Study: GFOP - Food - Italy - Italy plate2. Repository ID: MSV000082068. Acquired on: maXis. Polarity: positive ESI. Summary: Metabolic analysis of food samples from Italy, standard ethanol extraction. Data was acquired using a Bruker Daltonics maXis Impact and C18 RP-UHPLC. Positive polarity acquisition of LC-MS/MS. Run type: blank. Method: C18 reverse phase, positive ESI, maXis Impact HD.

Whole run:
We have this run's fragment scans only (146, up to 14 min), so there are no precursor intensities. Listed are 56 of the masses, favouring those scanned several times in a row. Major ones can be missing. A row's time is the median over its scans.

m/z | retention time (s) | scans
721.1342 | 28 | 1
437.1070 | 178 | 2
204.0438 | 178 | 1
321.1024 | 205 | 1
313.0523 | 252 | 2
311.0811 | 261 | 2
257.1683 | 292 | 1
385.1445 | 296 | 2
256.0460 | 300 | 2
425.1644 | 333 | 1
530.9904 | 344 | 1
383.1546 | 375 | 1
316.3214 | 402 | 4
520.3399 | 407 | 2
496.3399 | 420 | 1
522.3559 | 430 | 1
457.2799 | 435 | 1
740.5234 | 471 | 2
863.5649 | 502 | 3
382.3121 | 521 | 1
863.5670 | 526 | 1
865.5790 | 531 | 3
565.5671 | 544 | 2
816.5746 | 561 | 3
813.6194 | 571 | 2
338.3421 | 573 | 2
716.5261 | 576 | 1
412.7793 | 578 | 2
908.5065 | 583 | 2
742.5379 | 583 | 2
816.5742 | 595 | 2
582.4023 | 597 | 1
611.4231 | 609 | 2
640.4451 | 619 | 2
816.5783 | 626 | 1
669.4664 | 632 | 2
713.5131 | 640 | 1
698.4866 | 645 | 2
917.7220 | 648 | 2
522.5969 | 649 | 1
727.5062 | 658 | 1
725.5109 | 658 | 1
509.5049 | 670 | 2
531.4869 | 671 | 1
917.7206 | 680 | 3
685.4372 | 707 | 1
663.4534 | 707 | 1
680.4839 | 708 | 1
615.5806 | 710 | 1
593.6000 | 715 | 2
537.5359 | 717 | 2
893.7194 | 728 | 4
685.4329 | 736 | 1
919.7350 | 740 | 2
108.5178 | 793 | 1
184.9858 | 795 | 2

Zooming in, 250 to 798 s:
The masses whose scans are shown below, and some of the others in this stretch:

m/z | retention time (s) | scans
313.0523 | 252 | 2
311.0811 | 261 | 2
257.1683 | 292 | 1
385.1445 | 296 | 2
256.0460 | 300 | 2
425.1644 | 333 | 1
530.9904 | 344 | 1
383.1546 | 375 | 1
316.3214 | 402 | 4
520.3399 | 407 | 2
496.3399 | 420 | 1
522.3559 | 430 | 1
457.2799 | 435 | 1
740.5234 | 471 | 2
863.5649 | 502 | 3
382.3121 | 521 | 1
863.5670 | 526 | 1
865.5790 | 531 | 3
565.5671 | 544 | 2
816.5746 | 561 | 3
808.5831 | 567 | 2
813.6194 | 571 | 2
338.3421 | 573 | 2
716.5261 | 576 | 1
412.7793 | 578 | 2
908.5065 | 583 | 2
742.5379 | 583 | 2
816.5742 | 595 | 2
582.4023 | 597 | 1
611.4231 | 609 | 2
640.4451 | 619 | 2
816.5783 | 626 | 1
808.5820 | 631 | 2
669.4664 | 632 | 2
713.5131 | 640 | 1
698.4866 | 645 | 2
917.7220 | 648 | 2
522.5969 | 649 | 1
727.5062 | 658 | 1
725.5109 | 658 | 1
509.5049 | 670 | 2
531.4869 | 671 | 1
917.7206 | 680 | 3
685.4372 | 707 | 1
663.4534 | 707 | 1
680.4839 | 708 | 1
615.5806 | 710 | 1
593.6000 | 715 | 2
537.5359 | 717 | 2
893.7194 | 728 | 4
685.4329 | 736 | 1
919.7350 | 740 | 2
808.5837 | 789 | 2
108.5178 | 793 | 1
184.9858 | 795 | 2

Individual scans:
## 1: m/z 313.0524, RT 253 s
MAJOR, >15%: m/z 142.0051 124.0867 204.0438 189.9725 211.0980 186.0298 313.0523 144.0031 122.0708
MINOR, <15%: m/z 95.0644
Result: [M+H]+ of C12H13ClN4O2S; best candidate, uncertain: Cc1cc(C)nc(NS(=O)(=O)c2ccc(N)c(Cl)c2)n1. Confidence 0.65. Likely class: Benzene and substituted derivatives.
Annotated peaks: 122.0708 C6H8N3+; 124.0867 C6H10N3+; 142.0051 C6H5ClNO+; 189.9725 C6H5ClNO2S+; 204.0438 C11H9ClN2+•; 211.0980 C12H11N4+; 313.0523 precursor
Chance of each structure for C12H13ClN4O2S [M+H]+: Cc1cc(C)nc(NS(=O)(=O)c2ccc(N)c(Cl)c2)n1 0.65; Cc1cc(C)nc(NS(=O)(=O)c2ccc(N)cc2Cl)n1 0.05; not listed 0.30

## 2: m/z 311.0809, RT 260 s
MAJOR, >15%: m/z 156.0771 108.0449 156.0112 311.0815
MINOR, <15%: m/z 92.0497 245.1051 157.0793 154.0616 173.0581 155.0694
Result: [M+H]+ of C12H14N4O4S, probably Sulfadimethoxine, COc1cc(NS(=O)(=O)c2ccc(N)cc2)nc(OC)n1. Confidence 0.79.
Annotated peaks: 92.0497 C6H6N+ (piece *c1ccc(N)cc1); 108.0449 C6H6NO+; 154.0616 C6H8N3O2+ (piece *Nc1cc(OC)nc(OC)n1); 155.0694 C8H11O3+; 156.0112 C6H6NO2S+ (piece *S(=O)(=O)c1ccc(N)cc1); 156.0771 C6H10N3O2+ (piece *Nc1cc(OC)nc(OC)n1); 311.0815 precursor
Chance of each structure for C12H14N4O4S [M+H]+: Sulfadimethoxine, COc1cc(NS(=O)(=O)c2ccc(N)cc2)nc(OC)n1 0.79; sulphamoprine, COc1cc(OC)nc(NS(=O)(=O)c2ccc(N)cc2)n1 0.09; Sulfadoxine, COc1ncnc(NS(=O)(=O)c2ccc(N)cc2)c1OC 0.05; not listed 0.07

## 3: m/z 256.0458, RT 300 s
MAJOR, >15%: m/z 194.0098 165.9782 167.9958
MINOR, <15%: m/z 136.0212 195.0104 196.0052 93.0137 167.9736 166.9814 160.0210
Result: [M+H]+ of C11H13NO2S2, probably 2-[2-(1,3-benzothiazol-2-ylsulfanyl)ethoxy]ethanol, OCCOCCSc1nc2ccccc2s1. Confidence 0.78.
Annotated peaks: 136.0212 C7H6NS+ (piece *c1nc2ccccc2s1); 160.0210 C9H6NS+; 165.9782 C7H4NS2+ (piece *Sc1nc2ccccc2s1); 194.0098 C9H8NS2+ (piece *CCSc1nc2ccccc2s1)
Chance of each structure for C11H13NO2S2 [M+H]+: 2-[2-(1,3-benzothiazol-2-ylsulfanyl)ethoxy]ethanol, OCCOCCSc1nc2ccccc2s1 0.78; not listed 0.22

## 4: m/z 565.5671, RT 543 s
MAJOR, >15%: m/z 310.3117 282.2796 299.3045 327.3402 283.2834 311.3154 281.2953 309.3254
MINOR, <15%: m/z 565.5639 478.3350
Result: [M+H]+ of C36H72N2O2; probably N-[2-(hexadecanoylamino)ethyl]octadecanamide, CCCCCCCCCCCCCCCCCC(=O)NCCNC(=O)CCCCCCCCCCCCCCC or a near isomer. Confidence 0.73.
Annotated peaks: 281.2953 C18H37N2+; 282.2796 C18H36NO+; 299.3045 C18H39N2O+; 309.3254 C20H41N2+; 310.3117 C20H40NO+; 565.5639 precursor

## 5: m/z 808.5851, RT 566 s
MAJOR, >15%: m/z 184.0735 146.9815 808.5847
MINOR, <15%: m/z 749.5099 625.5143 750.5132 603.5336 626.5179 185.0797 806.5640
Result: Tentative composition C44H84NNaO8P+. Another ion of the same compound would help confirm this. Confidence 0.55.
Annotated peaks: 146.9815 C2H5NaO4P+; 749.5099 C41H75NaO8P+ loss of C3H9N; 808.5847 precursor

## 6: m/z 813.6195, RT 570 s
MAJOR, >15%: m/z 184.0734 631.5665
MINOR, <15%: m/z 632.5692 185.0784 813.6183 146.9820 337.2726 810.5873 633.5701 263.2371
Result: Tentative composition C46H87NO8P+.

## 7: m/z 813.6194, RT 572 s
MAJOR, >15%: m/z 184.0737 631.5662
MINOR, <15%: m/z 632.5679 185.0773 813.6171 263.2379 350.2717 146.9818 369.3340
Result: Tentative composition C46H87NO8P+.

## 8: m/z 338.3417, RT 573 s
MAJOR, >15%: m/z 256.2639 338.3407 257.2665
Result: [M+H]+ of C22H43NO; probably N-cyclohexylhexadecanamide, CCCCCCCCCCCCCCCC(=O)NC1CCCCC1 or a near isomer. Confidence 0.75.
Annotated peaks: 256.2639 C16H34NO+ loss of C6H10; 338.3407 precursor

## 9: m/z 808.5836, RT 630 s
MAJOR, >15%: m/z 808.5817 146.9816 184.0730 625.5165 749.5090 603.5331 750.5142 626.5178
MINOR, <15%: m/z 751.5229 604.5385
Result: Likely formula C44H84NO8P ([M+Na]+, ion C44H84NNaO8P+). Confidence 0.70.
Annotated peaks: 146.9816 C2H5NaO4P+; 749.5090 C41H75NaO8P+ loss of C3H9N; 751.5229 C41H77NaO8P+ loss of C3H7N; 808.5817 precursor

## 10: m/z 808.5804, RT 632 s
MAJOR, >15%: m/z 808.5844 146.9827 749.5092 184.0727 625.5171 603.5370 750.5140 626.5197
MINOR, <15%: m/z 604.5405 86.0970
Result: Composition C44H84NNaO8P+; not identified further. A better scan would help confirm this. Confidence 0.91.
Annotated peaks: 86.0970 C5H12N+; 146.9827 C2H5NaO4P+; 749.5092 C41H75NaO8P+ loss of C3H9N; 808.5844 precursor

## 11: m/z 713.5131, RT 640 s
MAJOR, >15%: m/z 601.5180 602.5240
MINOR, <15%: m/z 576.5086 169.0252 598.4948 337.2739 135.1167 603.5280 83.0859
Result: Likely formula C40H73O8P ([M+H]+, ion C40H74O8P+). Confidence 0.77.
Annotated peaks: 83.0859 C6H11+; 135.1167 C10H15+; 169.0252 C4H10O5P+; 337.2739 C21H37O3+; 576.5086 C37H68O4+•; 601.5180 C39H69O4+
Chance of each structure for C40H73O8P [M+H]+: CCCCCC=CCC=CCCCCCCCC(=O)OC(COC(=O)CCCCCCCC=CCCCCCCCC)COP(=O)(O)OC 0.10; CCCCCC=CCC=CCCCCCCCCCC(=O)OC(COC(=O)CCCCCCCC=CCCCCCC)COP(=O)(O)OC 0.07; CCCCCCC=CCC=CCCCCCCCC(=O)OC(COC(=O)CCCCCCCC=CCCCCCCC)COP(=O)(O)OC 0.05; CCCCC=CCC=CCCCCCCCC(=O)OC(COC(=O)CCCCCCCC=CCCCCCCCCC)COP(=O)(O)OC 0.04; CCCC=CCC=CCCCCCCCC(=O)OC(COC(=O)CCCCCCCCCC=CCCCCCCCC)COP(=O)(O)OC 0.04; not listed 0.70

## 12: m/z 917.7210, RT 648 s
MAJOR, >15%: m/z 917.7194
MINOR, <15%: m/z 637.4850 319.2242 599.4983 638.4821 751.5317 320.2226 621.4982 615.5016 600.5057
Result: Tentative composition C57H98NaO7+.
Annotated peaks: 319.2242 C18H32NaO3+; 599.4983 C37H68NaO4+; 615.5016 C39H67O5+; 637.4850 C41H65O5+; 917.7194 precursor

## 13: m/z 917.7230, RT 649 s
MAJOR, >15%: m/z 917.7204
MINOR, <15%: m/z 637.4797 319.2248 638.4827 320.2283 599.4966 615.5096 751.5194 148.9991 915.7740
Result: Tentative composition C57H98NaO7+.
Annotated peaks: 599.4966 C37H68NaO4+; 917.7204 precursor

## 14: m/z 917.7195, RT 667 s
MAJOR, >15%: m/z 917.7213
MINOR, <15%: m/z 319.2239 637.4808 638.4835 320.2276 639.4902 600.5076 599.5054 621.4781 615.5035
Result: Tentative composition C57H98NaO7+.
Annotated peaks: 319.2239 C18H32NaO3+; 599.5054 C39H67O4+; 917.7213 precursor

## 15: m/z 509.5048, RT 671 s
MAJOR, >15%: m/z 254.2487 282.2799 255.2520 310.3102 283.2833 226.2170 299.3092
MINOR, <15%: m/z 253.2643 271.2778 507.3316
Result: Tentatively N-[2-(tetradecanoylamino)ethyl]hexadecanamide, CCCCCCCCCCCCCCCC(=O)NCCNC(=O)CCCCCCCCCCCCC or a related isomer (C32H64N2O2, [M+H]+). Confidence 0.50.
Annotated peaks: 226.2170 C14H28NO+; 253.2643 C16H33N2+; 254.2487 C16H32NO+; 282.2799 C18H36NO+; 310.3102 C20H40NO+

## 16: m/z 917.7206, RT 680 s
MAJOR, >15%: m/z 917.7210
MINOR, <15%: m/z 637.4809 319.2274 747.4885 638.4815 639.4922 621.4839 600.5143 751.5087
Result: Tentative composition C57H98NaO7+.
Annotated peaks: 319.2274 C20H31O3+; 600.5143 C39H68O4+•; 639.4922 C39H68NaO5+; 917.7210 precursor

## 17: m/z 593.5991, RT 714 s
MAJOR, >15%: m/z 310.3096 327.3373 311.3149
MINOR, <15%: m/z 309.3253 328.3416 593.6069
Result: [M+H]+ of C38H76N2O2; probably CCCCCCCCCCCCCCCCCC(=O)NCCNC(=O)CCCCCCCCCCCCCCCCC or a near isomer. Confidence 0.75.
Annotated peaks: 309.3253 C20H41N2+; 310.3096 C20H40NO+; 327.3373 C20H43N2O+

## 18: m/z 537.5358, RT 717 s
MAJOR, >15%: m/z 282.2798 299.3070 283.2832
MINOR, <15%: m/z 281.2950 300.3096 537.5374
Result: Tentatively N-[2-(hexadecanoylamino)ethyl]hexadecanamide, CCCCCCCCCCCCCCCC(=O)NCCNC(=O)CCCCCCCCCCCCCCC or a related isomer (C34H68N2O2, [M+H]+). Confidence 0.68.
Annotated peaks: 281.2950 C18H37N2+; 282.2798 C18H36NO+; 299.3070 C18H39N2O+; 537.5374 precursor

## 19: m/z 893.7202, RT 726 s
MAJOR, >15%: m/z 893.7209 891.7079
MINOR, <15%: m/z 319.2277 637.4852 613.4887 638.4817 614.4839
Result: Tentative composition C55H98NaO7+. A better scan would help confirm this.

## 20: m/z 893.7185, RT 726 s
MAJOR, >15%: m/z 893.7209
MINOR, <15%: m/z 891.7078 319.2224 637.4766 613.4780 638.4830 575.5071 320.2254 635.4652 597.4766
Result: Tentative composition C55H98NaO7+. A better scan would help confirm this.

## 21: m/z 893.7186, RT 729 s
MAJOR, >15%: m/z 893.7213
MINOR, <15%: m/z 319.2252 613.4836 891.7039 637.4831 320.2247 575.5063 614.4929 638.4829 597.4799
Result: Tentative composition C55H98NaO7+.
Annotated peaks: 575.5063 C37H67O4+; 614.4929 C39H66O5+•; 637.4831 C39H66NaO5+; 893.7213 precursor

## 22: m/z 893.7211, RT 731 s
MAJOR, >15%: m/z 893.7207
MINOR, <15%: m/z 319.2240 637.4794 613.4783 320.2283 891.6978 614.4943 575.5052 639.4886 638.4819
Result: Tentative composition C55H98NaO7+.
Annotated peaks: 319.2240 C18H32NaO3+; 575.5052 C37H67O4+; 637.4794 C39H66NaO5+; 893.7207 precursor

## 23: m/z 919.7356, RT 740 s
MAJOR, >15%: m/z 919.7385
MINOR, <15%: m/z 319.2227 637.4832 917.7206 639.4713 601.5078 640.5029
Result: Tentative composition C57H100NaO7+.
Annotated peaks: 319.2227 C18H32NaO3+; 919.7385 precursor

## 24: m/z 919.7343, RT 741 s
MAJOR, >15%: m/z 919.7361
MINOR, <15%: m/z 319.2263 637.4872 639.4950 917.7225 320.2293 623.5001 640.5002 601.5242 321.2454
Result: Likely formula C57H100O7 ([M+Na]+, ion C57H100NaO7+). Confidence 0.87. Likely class: Glycerolipids.

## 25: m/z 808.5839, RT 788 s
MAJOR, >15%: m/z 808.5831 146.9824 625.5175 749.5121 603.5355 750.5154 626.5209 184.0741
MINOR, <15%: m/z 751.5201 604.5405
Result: Likely formula C44H84NO8P ([M+Na]+, ion C44H84NNaO8P+). Confidence 0.71. Likely class: Glycerophospholipids.
Annotated peaks: 146.9824 C2H5NaO4P+; 749.5121 C41H75NaO8P+ loss of C3H9N

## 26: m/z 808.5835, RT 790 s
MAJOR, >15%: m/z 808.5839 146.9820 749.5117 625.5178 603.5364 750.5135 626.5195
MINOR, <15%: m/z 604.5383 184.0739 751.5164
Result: Likely formula C44H84NO8P ([M+Na]+, ion C44H84NNaO8P+). Confidence 0.71.
Annotated peaks: 146.9820 C2H5NaO4P+; 603.5364 C39H71O4+; 749.5117 C41H75NaO8P+ loss of C3H9N; 808.5839 precursor

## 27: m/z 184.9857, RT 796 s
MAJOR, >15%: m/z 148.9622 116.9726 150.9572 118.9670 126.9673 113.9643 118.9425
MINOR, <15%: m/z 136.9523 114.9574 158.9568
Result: Reads as inorganic or metal-containing ion. Confidence 0.80.

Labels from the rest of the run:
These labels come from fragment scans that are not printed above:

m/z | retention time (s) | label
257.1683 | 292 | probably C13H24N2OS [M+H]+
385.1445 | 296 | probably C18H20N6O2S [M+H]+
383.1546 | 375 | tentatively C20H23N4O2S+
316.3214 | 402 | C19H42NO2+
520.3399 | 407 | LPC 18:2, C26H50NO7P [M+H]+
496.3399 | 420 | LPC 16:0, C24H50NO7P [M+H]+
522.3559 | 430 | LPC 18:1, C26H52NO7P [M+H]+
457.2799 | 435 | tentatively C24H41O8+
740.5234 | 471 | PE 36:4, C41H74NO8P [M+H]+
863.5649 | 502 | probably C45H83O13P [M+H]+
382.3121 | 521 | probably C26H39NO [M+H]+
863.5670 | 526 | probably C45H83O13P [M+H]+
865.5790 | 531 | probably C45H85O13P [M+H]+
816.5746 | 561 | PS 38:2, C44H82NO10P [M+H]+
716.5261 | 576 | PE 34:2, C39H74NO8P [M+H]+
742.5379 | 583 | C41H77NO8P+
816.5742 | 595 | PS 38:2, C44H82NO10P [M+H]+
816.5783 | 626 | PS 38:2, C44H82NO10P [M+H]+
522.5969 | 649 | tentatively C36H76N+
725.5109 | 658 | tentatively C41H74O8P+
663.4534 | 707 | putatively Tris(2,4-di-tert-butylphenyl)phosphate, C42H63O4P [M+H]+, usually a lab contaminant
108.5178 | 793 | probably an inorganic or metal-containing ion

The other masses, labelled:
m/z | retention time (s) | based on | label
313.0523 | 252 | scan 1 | tentatively Cc1cc(C)nc(NS(=O)(=O)c2ccc(N)c(Cl)c2)n1, C12H13ClN4O2S [M+H]+, often an added standard
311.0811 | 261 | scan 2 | likely Sulfadimethoxine, C12H14N4O4S [M+H]+, often an added standard
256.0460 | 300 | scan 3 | likely 2-[2-(1,3-benzothiazol-2-ylsulfanyl)ethoxy]ethanol, C11H13NO2S2 [M+H]+, usually a lab contaminant
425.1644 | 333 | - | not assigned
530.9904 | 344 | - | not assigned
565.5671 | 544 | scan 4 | likely N-[2-(hexadecanoylamino)ethyl]octadecanamide or an isomer, C36H72N2O2 [M+H]+, usually a lab contaminant
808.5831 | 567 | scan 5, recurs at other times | tentatively C44H84NNaO8P+ (perhaps background, or a peak's tail)
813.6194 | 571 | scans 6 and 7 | perhaps an isotope peak of C46H87NO8P+
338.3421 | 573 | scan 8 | likely N-cyclohexylhexadecanamide or an isomer, C22H43NO [M+H]+, usually a lab contaminant
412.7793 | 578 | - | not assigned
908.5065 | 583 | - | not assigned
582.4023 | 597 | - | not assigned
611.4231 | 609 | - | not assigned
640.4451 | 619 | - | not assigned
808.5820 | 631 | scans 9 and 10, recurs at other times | probably C44H84NO8P [M+Na]+ (perhaps background, or a peak's tail)
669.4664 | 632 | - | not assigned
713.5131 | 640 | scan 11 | probably C40H73O8P [M+H]+
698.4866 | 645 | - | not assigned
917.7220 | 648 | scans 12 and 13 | tentatively C57H98NaO7+
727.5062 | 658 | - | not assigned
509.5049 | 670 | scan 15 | tentatively N-[2-(tetradecanoylamino)ethyl]hexadecanamide or an isomer, C32H64N2O2 [M+H]+, usually a lab contaminant
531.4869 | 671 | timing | probably [M+Na]+ of the molecule that gives 509.5049 (C32H64N2O2), usually a lab contaminant
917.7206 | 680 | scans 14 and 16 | tentatively C57H98NaO7+
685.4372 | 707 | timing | probably [M+Na]+ of the molecule that gives 663.4534 (putatively Tris(2,4-di-tert-butylphenyl)phosphate), usually a lab contaminant
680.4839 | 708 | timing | probably [M+NH4]+ of the molecule that gives 663.4534 (putatively Tris(2,4-di-tert-butylphenyl)phosphate), usually a lab contaminant
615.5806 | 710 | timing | probably [M+Na]+ of the molecule that gives 593.6000 (C38H76N2O2), usually a lab contaminant
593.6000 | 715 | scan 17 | likely CCCCCCCCCCCCCCCCCC(=O)NCCNC(=O)CCCCCCCCCCCCCCCCC or an isomer, C38H76N2O2 [M+H]+, usually a lab contaminant
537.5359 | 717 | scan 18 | tentatively N-[2-(hexadecanoylamino)ethyl]hexadecanamide or an isomer, C34H68N2O2 [M+H]+, usually a lab contaminant
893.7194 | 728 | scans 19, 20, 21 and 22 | tentatively C55H98NaO7+
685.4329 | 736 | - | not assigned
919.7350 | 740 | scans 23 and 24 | probably C57H100O7 [M+Na]+
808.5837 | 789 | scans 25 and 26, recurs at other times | probably C44H84NO8P [M+Na]+ (perhaps background, or a peak's tail)
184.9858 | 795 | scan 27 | probably an inorganic or metal-containing ion

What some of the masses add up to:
- At 670 s, 2 masses probably come from one molecule, tentatively N-[2-(tetradecanoylamino)ethyl]hexadecanamide or an isomer (C32H64N2O2), usually a lab contaminant: 509.5049 [M+H]+ and 531.4869 [M+Na]+.
- At 707 s, 3 masses probably come from one molecule, putatively Tris(2,4-di-tert-butylphenyl)phosphate (C42H63O4P), usually a lab contaminant: 663.4534 [M+H]+, 685.4372 [M+Na]+ and 680.4839 [M+NH4]+.
- At 715 s, 2 masses probably come from one molecule, likely CCCCCCCCCCCCCCCCCC(=O)NCCNC(=O)CCCCCCCCCCCCCCCCC or an isomer (C38H76N2O2), usually a lab contaminant: 593.6000 [M+H]+ and 615.5806 [M+Na]+.